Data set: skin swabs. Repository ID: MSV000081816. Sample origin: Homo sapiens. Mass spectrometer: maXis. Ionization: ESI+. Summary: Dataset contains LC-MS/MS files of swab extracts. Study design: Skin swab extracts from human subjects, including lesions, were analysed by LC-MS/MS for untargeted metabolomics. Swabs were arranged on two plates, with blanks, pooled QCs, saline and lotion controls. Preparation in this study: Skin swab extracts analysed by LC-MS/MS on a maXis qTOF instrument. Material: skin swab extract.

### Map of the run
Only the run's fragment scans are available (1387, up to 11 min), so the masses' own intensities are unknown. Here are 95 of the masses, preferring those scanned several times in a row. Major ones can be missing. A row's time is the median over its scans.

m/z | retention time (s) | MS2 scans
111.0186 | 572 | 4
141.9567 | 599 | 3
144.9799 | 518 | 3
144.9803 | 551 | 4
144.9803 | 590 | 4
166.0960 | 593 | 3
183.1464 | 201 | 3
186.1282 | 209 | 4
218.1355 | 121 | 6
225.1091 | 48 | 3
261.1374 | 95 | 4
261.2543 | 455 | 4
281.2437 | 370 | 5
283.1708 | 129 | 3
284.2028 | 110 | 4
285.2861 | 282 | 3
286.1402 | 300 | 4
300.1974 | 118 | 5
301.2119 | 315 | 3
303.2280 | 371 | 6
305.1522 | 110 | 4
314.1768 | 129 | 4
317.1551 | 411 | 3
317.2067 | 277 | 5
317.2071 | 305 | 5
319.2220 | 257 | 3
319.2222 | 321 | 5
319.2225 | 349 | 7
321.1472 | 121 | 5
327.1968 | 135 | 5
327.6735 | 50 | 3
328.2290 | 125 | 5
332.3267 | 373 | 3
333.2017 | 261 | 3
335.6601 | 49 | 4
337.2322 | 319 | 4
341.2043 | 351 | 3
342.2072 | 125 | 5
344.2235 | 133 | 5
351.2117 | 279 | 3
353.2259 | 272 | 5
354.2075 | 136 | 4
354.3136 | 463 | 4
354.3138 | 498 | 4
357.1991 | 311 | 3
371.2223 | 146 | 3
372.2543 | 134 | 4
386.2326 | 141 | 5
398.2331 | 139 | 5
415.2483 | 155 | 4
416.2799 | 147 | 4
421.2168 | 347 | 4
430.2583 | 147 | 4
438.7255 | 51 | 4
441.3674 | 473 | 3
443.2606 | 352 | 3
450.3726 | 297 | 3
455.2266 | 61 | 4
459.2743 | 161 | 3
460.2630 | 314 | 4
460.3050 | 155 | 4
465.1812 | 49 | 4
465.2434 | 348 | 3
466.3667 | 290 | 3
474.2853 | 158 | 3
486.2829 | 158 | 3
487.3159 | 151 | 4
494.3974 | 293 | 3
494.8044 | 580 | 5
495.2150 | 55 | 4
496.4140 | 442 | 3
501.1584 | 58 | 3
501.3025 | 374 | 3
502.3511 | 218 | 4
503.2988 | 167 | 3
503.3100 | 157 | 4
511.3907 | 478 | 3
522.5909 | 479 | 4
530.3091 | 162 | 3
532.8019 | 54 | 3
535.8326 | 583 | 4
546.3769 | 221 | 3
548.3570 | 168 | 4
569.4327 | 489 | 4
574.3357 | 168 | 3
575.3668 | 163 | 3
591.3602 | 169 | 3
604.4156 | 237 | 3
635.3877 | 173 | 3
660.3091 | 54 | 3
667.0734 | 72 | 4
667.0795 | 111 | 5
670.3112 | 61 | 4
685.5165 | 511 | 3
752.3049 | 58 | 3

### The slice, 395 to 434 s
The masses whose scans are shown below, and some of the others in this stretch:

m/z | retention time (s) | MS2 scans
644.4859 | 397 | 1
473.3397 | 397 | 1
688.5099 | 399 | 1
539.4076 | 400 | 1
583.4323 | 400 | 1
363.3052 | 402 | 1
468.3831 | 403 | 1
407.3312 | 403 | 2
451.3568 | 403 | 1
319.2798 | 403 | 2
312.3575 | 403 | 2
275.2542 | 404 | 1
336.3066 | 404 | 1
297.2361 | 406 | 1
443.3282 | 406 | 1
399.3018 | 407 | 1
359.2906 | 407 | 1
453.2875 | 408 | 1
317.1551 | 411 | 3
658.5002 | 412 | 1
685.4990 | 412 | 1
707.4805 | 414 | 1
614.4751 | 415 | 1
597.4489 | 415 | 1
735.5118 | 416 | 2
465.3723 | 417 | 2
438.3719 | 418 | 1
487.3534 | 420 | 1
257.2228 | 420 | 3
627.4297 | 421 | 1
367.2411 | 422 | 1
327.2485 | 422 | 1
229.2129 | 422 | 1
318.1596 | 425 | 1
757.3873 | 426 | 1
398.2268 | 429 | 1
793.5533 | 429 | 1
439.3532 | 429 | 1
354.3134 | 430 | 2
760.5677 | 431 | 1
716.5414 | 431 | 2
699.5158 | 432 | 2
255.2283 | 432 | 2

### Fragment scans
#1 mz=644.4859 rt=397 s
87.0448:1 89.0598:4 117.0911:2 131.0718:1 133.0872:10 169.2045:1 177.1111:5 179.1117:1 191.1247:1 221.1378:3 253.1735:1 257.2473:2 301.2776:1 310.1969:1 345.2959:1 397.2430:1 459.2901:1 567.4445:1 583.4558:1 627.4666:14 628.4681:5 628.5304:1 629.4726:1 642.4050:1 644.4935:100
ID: Ion C32H70NO11+, likely [M+NH4]+ of C32H66O11; structure open. A better scan would help confirm this. Estimated probability 0.81.
Candidates for C32H66O11 [M+NH4]+, with the chance of each: 0.28 CCCCCCCCCCCCOCCOCCOCCOCCOCCOCCOCCOCCOCCOCCO | 0.03 CCCCCCCCCCCCC(O)COCCOCCOCCOCCOCCOCCOCCOCCOCCO | 0.69 not listed
Assigned peaks: m/z 87.0448 C4H7O2+ | m/z 89.0598 C4H9O2+ | m/z 117.0911 C6H13O2+ | m/z 131.0718 C6H11O3+ | m/z 133.0872 C6H13O3+ | m/z 177.1111 C8H17O4+ | m/z 221.1378 C10H21O5+ | m/z 257.2473 C16H33O2+ | m/z 345.2959 C20H41O4+ | m/z 567.4445 C30H63O9+ | m/z 627.4666 C32H67O11+ | m/z 644.4935 precursor

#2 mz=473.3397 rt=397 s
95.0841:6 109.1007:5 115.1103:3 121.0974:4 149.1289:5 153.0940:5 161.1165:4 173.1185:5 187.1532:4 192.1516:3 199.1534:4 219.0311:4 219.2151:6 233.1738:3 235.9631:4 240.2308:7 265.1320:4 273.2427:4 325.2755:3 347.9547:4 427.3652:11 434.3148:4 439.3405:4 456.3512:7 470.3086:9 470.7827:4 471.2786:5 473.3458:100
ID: Ion formula probably C24H50NaO7+. Another ion of the same compound would help confirm this.

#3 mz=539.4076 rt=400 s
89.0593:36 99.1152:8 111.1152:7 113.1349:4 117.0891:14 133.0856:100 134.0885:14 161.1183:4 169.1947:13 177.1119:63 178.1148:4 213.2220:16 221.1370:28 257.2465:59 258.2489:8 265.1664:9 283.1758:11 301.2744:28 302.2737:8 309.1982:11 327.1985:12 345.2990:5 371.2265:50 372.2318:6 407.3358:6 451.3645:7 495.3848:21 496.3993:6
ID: Low-mass fragments fit 169.1947 C12H25+, 111.1152 C8H15+, 99.1152 C7H15+, 89.0593 C4H9O2+. Often a marker: 89.0593 (polyethylene glycol unit); isomers are possible.

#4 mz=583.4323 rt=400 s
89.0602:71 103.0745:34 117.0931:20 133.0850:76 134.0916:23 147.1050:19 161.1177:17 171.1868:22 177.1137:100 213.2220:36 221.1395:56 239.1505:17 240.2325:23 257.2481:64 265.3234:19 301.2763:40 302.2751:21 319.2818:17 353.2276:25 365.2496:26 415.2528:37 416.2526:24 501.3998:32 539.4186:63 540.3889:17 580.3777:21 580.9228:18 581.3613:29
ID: Low-mass fragments fit 171.1868 C10H23N2+, 89.0602 C4H9O2+. Often a marker: 89.0602 (polyethylene glycol unit); isomers are possible. Ranked ion formulas (unconfirmed): C32H59N2O7+, score 0.21.

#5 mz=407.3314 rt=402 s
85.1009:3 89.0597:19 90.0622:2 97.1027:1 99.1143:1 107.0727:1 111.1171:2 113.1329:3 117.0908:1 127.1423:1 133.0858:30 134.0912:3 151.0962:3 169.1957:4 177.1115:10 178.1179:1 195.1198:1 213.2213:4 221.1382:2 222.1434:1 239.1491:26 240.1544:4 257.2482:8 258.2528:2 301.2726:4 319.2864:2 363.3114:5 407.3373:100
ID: [M+H]+ of C22H46O6; a weak lead is Laureth-5, CCCCCCCCCCCCOCCOCCOCCOCCOCCO or something close to it. Estimated probability 0.62. Likely class: Organooxygen compounds.
Candidates for C22H46O6 [M+H]+, with the chance of each: 0.40 Laureth-5, CCCCCCCCCCCCOCCOCCOCCOCCOCCO | 0.03 CCCCCCCCC(C)CCOCCOCCOCCOCCOCCO | 0.57 not listed
Assigned peaks: m/z 85.1009 C6H13+ | m/z 111.1171 C8H15+ | m/z 113.1329 C8H17+ | m/z 151.0962 C6H15O4+ | m/z 169.1957 C12H25+ | m/z 213.2213 C14H29O+ | m/z 239.1491 C10H23O6+ | m/z 257.2482 C16H33O2+ | m/z 301.2726 C18H37O3+ | m/z 319.2864 C18H39O4+ | m/z 363.3114 C20H43O5+ | m/z 407.3373 precursor

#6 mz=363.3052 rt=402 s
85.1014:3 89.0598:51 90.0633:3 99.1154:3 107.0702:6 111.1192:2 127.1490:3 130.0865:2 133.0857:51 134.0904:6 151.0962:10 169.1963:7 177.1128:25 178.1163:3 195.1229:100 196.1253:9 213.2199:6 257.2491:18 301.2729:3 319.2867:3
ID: [M+H]+ of C20H42O5; a weak lead is 3,6,9,12-Tetraoxatetracosan-1-ol, CCCCCCCCCCCCOCCOCCOCCOCCO or something close to it. Estimated probability 0.58. Likely class: Organooxygen compounds.
Candidates for C20H42O5 [M+H]+, with the chance of each: 0.41 3,6,9,12-Tetraoxatetracosan-1-ol, CCCCCCCCCCCCOCCOCCOCCOCCO | 0.59 not listed
Assigned peaks: m/z 107.0702 C4H11O3+ | m/z 151.0962 C6H15O4+ | m/z 169.1963 C12H25+ | m/z 195.1229 C8H19O5+ | m/z 213.2199 C14H29O+ | m/z 257.2491 C16H33O2+

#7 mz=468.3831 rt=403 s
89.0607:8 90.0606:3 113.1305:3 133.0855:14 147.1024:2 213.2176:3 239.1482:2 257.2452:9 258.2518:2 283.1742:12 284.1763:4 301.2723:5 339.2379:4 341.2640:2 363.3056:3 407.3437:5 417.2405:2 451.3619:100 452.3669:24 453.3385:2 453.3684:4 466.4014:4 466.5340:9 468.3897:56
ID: [M+NH4]+ of C24H50O7; a weak lead is Hexaethylene glycol monododecyl ether, CCCCCCCCCCCCOCCOCCOCCOCCOCCOCCO or something close to it. Estimated probability 0.68. Likely class: Organooxygen compounds.
Assigned peaks: m/z 257.2452 C16H33O2+ | m/z 283.1742 C12H27O7+ | m/z 451.3619 C24H51O7+ | m/z 468.3897 precursor

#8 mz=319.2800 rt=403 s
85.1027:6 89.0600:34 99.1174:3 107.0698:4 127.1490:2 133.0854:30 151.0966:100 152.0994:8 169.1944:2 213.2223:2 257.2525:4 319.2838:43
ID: Ion C18H39O4+, likely [M+H]+ of C18H38O4; structure open. Estimated probability 0.96.
Assigned peaks: m/z 85.1027 C6H13+ | m/z 107.0698 C4H11O3+ | m/z 151.0966 C6H15O4+ | m/z 319.2838 precursor

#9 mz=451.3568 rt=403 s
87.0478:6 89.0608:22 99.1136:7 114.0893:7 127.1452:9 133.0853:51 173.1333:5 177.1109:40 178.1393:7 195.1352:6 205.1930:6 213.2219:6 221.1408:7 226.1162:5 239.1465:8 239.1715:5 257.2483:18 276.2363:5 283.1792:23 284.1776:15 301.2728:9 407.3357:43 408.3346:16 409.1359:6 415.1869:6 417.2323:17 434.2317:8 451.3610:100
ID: Appears at about the same time as scan 7, and together they fit one molecule, C24H50O7, as [M+NH4]+ there and [M+H]+ here. The ion is then C24H51O7+.
Candidates for C24H50O7 [M+H]+, with the chance of each: 0.30 Hexaethylene glycol monododecyl ether, CCCCCCCCCCCCOCCOCCOCCOCCOCCOCCO | 0.08 CCCCCCCOCCOCCOCCOCCOCCOCCOCCCCC | 0.04 CCCCCCCCOCCOCCOCCOCCOCCOCCCCCCO | 0.04 CCCCCCCCOCCOCCOCCOCCOCCOCCOCCCC | 0.03 CCCCCCOCCOCCOCCOCCOCCOCCOCCCCCC | 0.51 not listed
Assigned peaks: m/z 173.1333 C13H17+ | m/z 205.1930 C15H25+ | m/z 213.2219 C14H29O+ | m/z 239.1465 C10H23O6+ | m/z 257.2483 C16H33O2+ | m/z 301.2728 C18H37O3+ | m/z 407.3357 C22H47O6+ | m/z 451.3610 precursor

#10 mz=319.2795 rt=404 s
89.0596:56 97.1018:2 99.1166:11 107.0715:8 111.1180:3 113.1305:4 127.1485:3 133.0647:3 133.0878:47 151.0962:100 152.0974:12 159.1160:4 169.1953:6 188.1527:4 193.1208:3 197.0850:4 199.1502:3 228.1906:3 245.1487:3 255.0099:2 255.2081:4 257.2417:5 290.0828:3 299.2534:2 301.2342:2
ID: [M+H]+ of C18H38O4; a weak lead is Triethylene Glycol Monododecyl Ether, CCCCCCCCCCCCOCCOCCOCCO or something close to it. Estimated probability 0.68. Likely class: Organooxygen compounds.
Assigned peaks: m/z 99.1166 C7H15+ | m/z 107.0715 C4H11O3+ | m/z 151.0962 C6H15O4+ | m/z 169.1953 C12H25+

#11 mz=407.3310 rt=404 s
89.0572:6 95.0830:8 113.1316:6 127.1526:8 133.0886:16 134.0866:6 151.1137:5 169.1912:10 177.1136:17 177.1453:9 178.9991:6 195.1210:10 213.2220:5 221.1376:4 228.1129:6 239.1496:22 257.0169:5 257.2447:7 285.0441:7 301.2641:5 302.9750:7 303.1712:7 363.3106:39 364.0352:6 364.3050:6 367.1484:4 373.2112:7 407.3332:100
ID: The ion is C22H47O6+. A better scan would help confirm this.

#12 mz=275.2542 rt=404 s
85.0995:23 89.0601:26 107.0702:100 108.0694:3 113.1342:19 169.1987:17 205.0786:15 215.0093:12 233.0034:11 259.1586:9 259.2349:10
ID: Ion C16H35O3+, likely [M+H]+ of C16H34O3; structure open. Estimated probability 0.70.
Candidates for C16H34O3 [M+H]+, with the chance of each: 0.33 2-(2-dodecoxyethoxy)ethanol, CCCCCCCCCCCCOCCOCCO | 0.67 not listed
Assigned peaks: m/z 85.0995 C6H13+ | m/z 107.0702 C4H11O3+ | m/z 113.1342 C8H17+

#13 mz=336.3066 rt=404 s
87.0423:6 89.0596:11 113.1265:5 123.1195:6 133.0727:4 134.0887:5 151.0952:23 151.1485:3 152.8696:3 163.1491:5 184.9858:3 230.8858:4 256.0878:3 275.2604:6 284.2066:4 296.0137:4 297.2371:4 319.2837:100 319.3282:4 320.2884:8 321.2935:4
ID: Comes out with scan 10, and together they fit one molecule, C18H38O4, as [M+H]+ there and [M+NH4]+ here. [M+NH4]+ of C18H38O4; a weak lead is Triethylene Glycol Monododecyl Ether, CCCCCCCCCCCCOCCOCCOCCO or something close to it. Estimated probability 0.58.
Assigned peaks: m/z 87.0423 C4H7O2+ | m/z 151.0952 C6H15O4+ | m/z 163.1491 C12H19+ | m/z 275.2604 C16H35O3+ | m/z 319.2837 C18H39O4+

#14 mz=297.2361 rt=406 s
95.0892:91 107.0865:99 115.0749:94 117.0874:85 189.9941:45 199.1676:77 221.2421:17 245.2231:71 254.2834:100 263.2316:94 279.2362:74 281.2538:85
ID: Elutes with scan 12, and together they fit one molecule, C16H34O3, as [M+H]+ there and [M+Na]+ here. So this ion is probably C16H34NaO3+.

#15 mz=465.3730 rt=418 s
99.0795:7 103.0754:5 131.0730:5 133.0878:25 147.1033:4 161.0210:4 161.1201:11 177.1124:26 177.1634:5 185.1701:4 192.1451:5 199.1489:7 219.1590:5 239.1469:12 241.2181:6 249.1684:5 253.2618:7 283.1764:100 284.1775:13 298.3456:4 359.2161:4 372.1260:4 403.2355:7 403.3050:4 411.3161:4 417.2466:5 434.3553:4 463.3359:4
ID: Ion formula probably C25H53O7+. A better scan would help confirm this. Estimated probability 0.78.
Candidates for C25H52O7 [M+H]+, with the chance of each: 0.07 CCCCCCCCCCCCCOCCOCCOCCOCCOCCOCCO | 0.03 CCCCCCCCC(CCCC)OCCOCCOCCOCCOCCOCCO | 0.03 CCCCCCCC(CCCCC)OCCOCCOCCOCCOCCOCCO | 0.03 CCCCCCC(CCCCC)COCCOCCOCCOCCOCCOCCO | 0.03 CC(C)CCCCCCCCCCOCCOCCOCCOCCOCCOCCO | 0.81 not listed
Assigned peaks: m/z 99.0795 C6H11O+ | m/z 103.0754 C5H11O2+ | m/z 147.1033 C7H15O3+ | m/z 177.1634 C13H21+ | m/z 199.1489 C15H19+ | m/z 219.1590 C11H23O4+ | m/z 239.1469 C10H23O6+ | m/z 241.2181 C15H29O2+ | m/z 249.1684 C12H25O5+ | m/z 283.1764 C12H27O7+ | m/z 403.3050 C22H43O6+

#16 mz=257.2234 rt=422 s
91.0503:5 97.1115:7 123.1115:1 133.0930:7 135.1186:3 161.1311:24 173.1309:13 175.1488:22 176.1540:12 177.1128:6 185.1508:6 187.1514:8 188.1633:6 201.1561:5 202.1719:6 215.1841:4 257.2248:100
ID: Ion formula probably C19H29+. Possibly formed in the source. Estimated probability 0.87.
Assigned peaks: m/z 135.1186 C10H15+ | m/z 161.1311 C12H17+ | m/z 173.1309 C13H17+ | m/z 175.1488 C13H19+ | m/z 257.2248 precursor

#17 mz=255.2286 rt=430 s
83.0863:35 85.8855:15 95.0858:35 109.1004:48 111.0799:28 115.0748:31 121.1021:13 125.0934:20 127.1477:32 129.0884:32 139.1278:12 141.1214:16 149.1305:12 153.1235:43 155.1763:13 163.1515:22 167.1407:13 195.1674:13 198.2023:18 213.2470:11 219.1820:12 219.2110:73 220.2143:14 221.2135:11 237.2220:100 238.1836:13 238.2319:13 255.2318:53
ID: The ion is C16H31O2+. A better scan would help confirm this. Estimated probability 0.94.
Assigned peaks: m/z 83.0863 C6H11+ | m/z 95.0858 C7H11+ | m/z 109.1004 C8H13+ | m/z 111.0799 C7H11O+ | m/z 115.0748 C6H11O2+ | m/z 121.1021 C9H13+ | m/z 127.1477 C9H19+ | m/z 219.2110 C16H27+ | m/z 237.2220 C16H29O+ | m/z 255.2318 precursor

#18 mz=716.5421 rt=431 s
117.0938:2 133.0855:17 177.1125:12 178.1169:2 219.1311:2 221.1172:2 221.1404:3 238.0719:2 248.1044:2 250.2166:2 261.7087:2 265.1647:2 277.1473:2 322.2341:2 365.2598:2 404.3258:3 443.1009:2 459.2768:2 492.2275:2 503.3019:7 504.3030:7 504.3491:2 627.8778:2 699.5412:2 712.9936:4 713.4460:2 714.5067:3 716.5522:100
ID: Ion formula probably C36H78NO12+. A better scan would help confirm this. Estimated probability 0.70.
Assigned peaks: m/z 133.0855 C6H13O3+ | m/z 177.1125 C8H17O4+ | m/z 221.1172 C13H17O3+ | m/z 238.0719 C11H12NO5+ | m/z 250.2166 C16H28NO+ | m/z 265.1647 C12H25O6+ | m/z 459.2768 C20H43O11+ | m/z 503.3019 C22H47O12+ | m/z 504.3030 C21H46NO12+ | m/z 716.5522 precursor

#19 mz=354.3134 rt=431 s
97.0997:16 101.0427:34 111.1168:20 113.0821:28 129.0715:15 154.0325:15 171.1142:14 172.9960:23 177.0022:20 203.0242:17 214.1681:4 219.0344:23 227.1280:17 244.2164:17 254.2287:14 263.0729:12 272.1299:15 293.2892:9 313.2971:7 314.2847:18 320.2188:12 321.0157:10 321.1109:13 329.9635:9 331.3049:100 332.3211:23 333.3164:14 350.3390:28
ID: Low-mass fragments fit 111.1168 C8H15+, 97.0997 C7H13+.

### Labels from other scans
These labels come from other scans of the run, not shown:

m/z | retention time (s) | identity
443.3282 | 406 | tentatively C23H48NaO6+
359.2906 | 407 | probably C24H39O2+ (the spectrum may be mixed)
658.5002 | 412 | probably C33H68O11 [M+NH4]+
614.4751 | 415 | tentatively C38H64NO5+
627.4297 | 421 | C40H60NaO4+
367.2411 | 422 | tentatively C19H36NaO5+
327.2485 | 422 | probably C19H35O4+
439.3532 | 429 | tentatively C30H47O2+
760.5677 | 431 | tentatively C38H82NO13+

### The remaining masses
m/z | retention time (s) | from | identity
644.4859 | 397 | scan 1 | probably C32H66O11 [M+NH4]+
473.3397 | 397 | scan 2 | tentatively C24H50NaO7+
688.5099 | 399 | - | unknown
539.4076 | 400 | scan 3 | unknown
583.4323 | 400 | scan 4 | unknown
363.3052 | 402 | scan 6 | tentatively 3,6,9,12-Tetraoxatetracosan-1-ol or an isomer, C20H42O5 [M+H]+, usually a lab contaminant
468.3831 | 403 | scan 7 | tentatively Hexaethylene glycol monododecyl ether or an isomer, C24H50O7 [M+NH4]+, usually a lab contaminant
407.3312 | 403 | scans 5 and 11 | tentatively Laureth-5 or an isomer, C22H46O6 [M+H]+, usually a lab contaminant
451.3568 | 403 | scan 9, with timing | probably [M+H]+ of the molecule that gives 468.3831 (tentatively Hexaethylene glycol monododecyl ether or an isomer), usually a lab contaminant
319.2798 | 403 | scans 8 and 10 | tentatively Triethylene Glycol Monododecyl Ether or an isomer, C18H38O4 [M+H]+, usually a lab contaminant
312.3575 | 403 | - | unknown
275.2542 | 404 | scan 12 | probably C16H34O3 [M+H]+, in a PEG-type series, so probably a contaminant
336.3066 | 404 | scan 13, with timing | probably [M+NH4]+ of the molecule that gives 319.2798 (tentatively Triethylene Glycol Monododecyl Ether or an isomer), usually a lab contaminant
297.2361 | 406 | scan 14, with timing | probably [M+Na]+ of the molecule that gives 275.2542 (C16H34O3), in a PEG-type series, so probably a contaminant
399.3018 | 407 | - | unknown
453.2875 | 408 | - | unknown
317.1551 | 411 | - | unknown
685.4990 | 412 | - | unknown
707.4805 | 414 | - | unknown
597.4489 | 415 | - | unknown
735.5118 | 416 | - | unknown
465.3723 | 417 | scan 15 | tentatively C25H53O7+
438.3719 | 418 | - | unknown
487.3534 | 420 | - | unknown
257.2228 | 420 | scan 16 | tentatively C19H29+
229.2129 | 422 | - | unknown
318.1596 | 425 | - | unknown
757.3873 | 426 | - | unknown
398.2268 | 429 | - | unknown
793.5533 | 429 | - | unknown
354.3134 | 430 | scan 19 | unknown
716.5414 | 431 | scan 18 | tentatively C36H78NO12+
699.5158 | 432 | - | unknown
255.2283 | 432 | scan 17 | probably C16H31O2+

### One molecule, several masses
- At 403 s, 2 masses probably come from one molecule, tentatively Hexaethylene glycol monododecyl ether or an isomer (C24H50O7), usually a lab contaminant: 468.3831 [M+NH4]+ and 451.3568 [M+H]+.
- At 403 s, 2 masses probably come from one molecule, tentatively Triethylene Glycol Monododecyl Ether or an isomer (C18H38O4), usually a lab contaminant: 319.2798 [M+H]+ and 336.3066 [M+NH4]+.
- At 404 s, 2 masses probably come from one molecule, C16H34O3, in a PEG-type series, so probably a contaminant: 275.2542 [M+H]+ and 297.2361 [M+Na]+.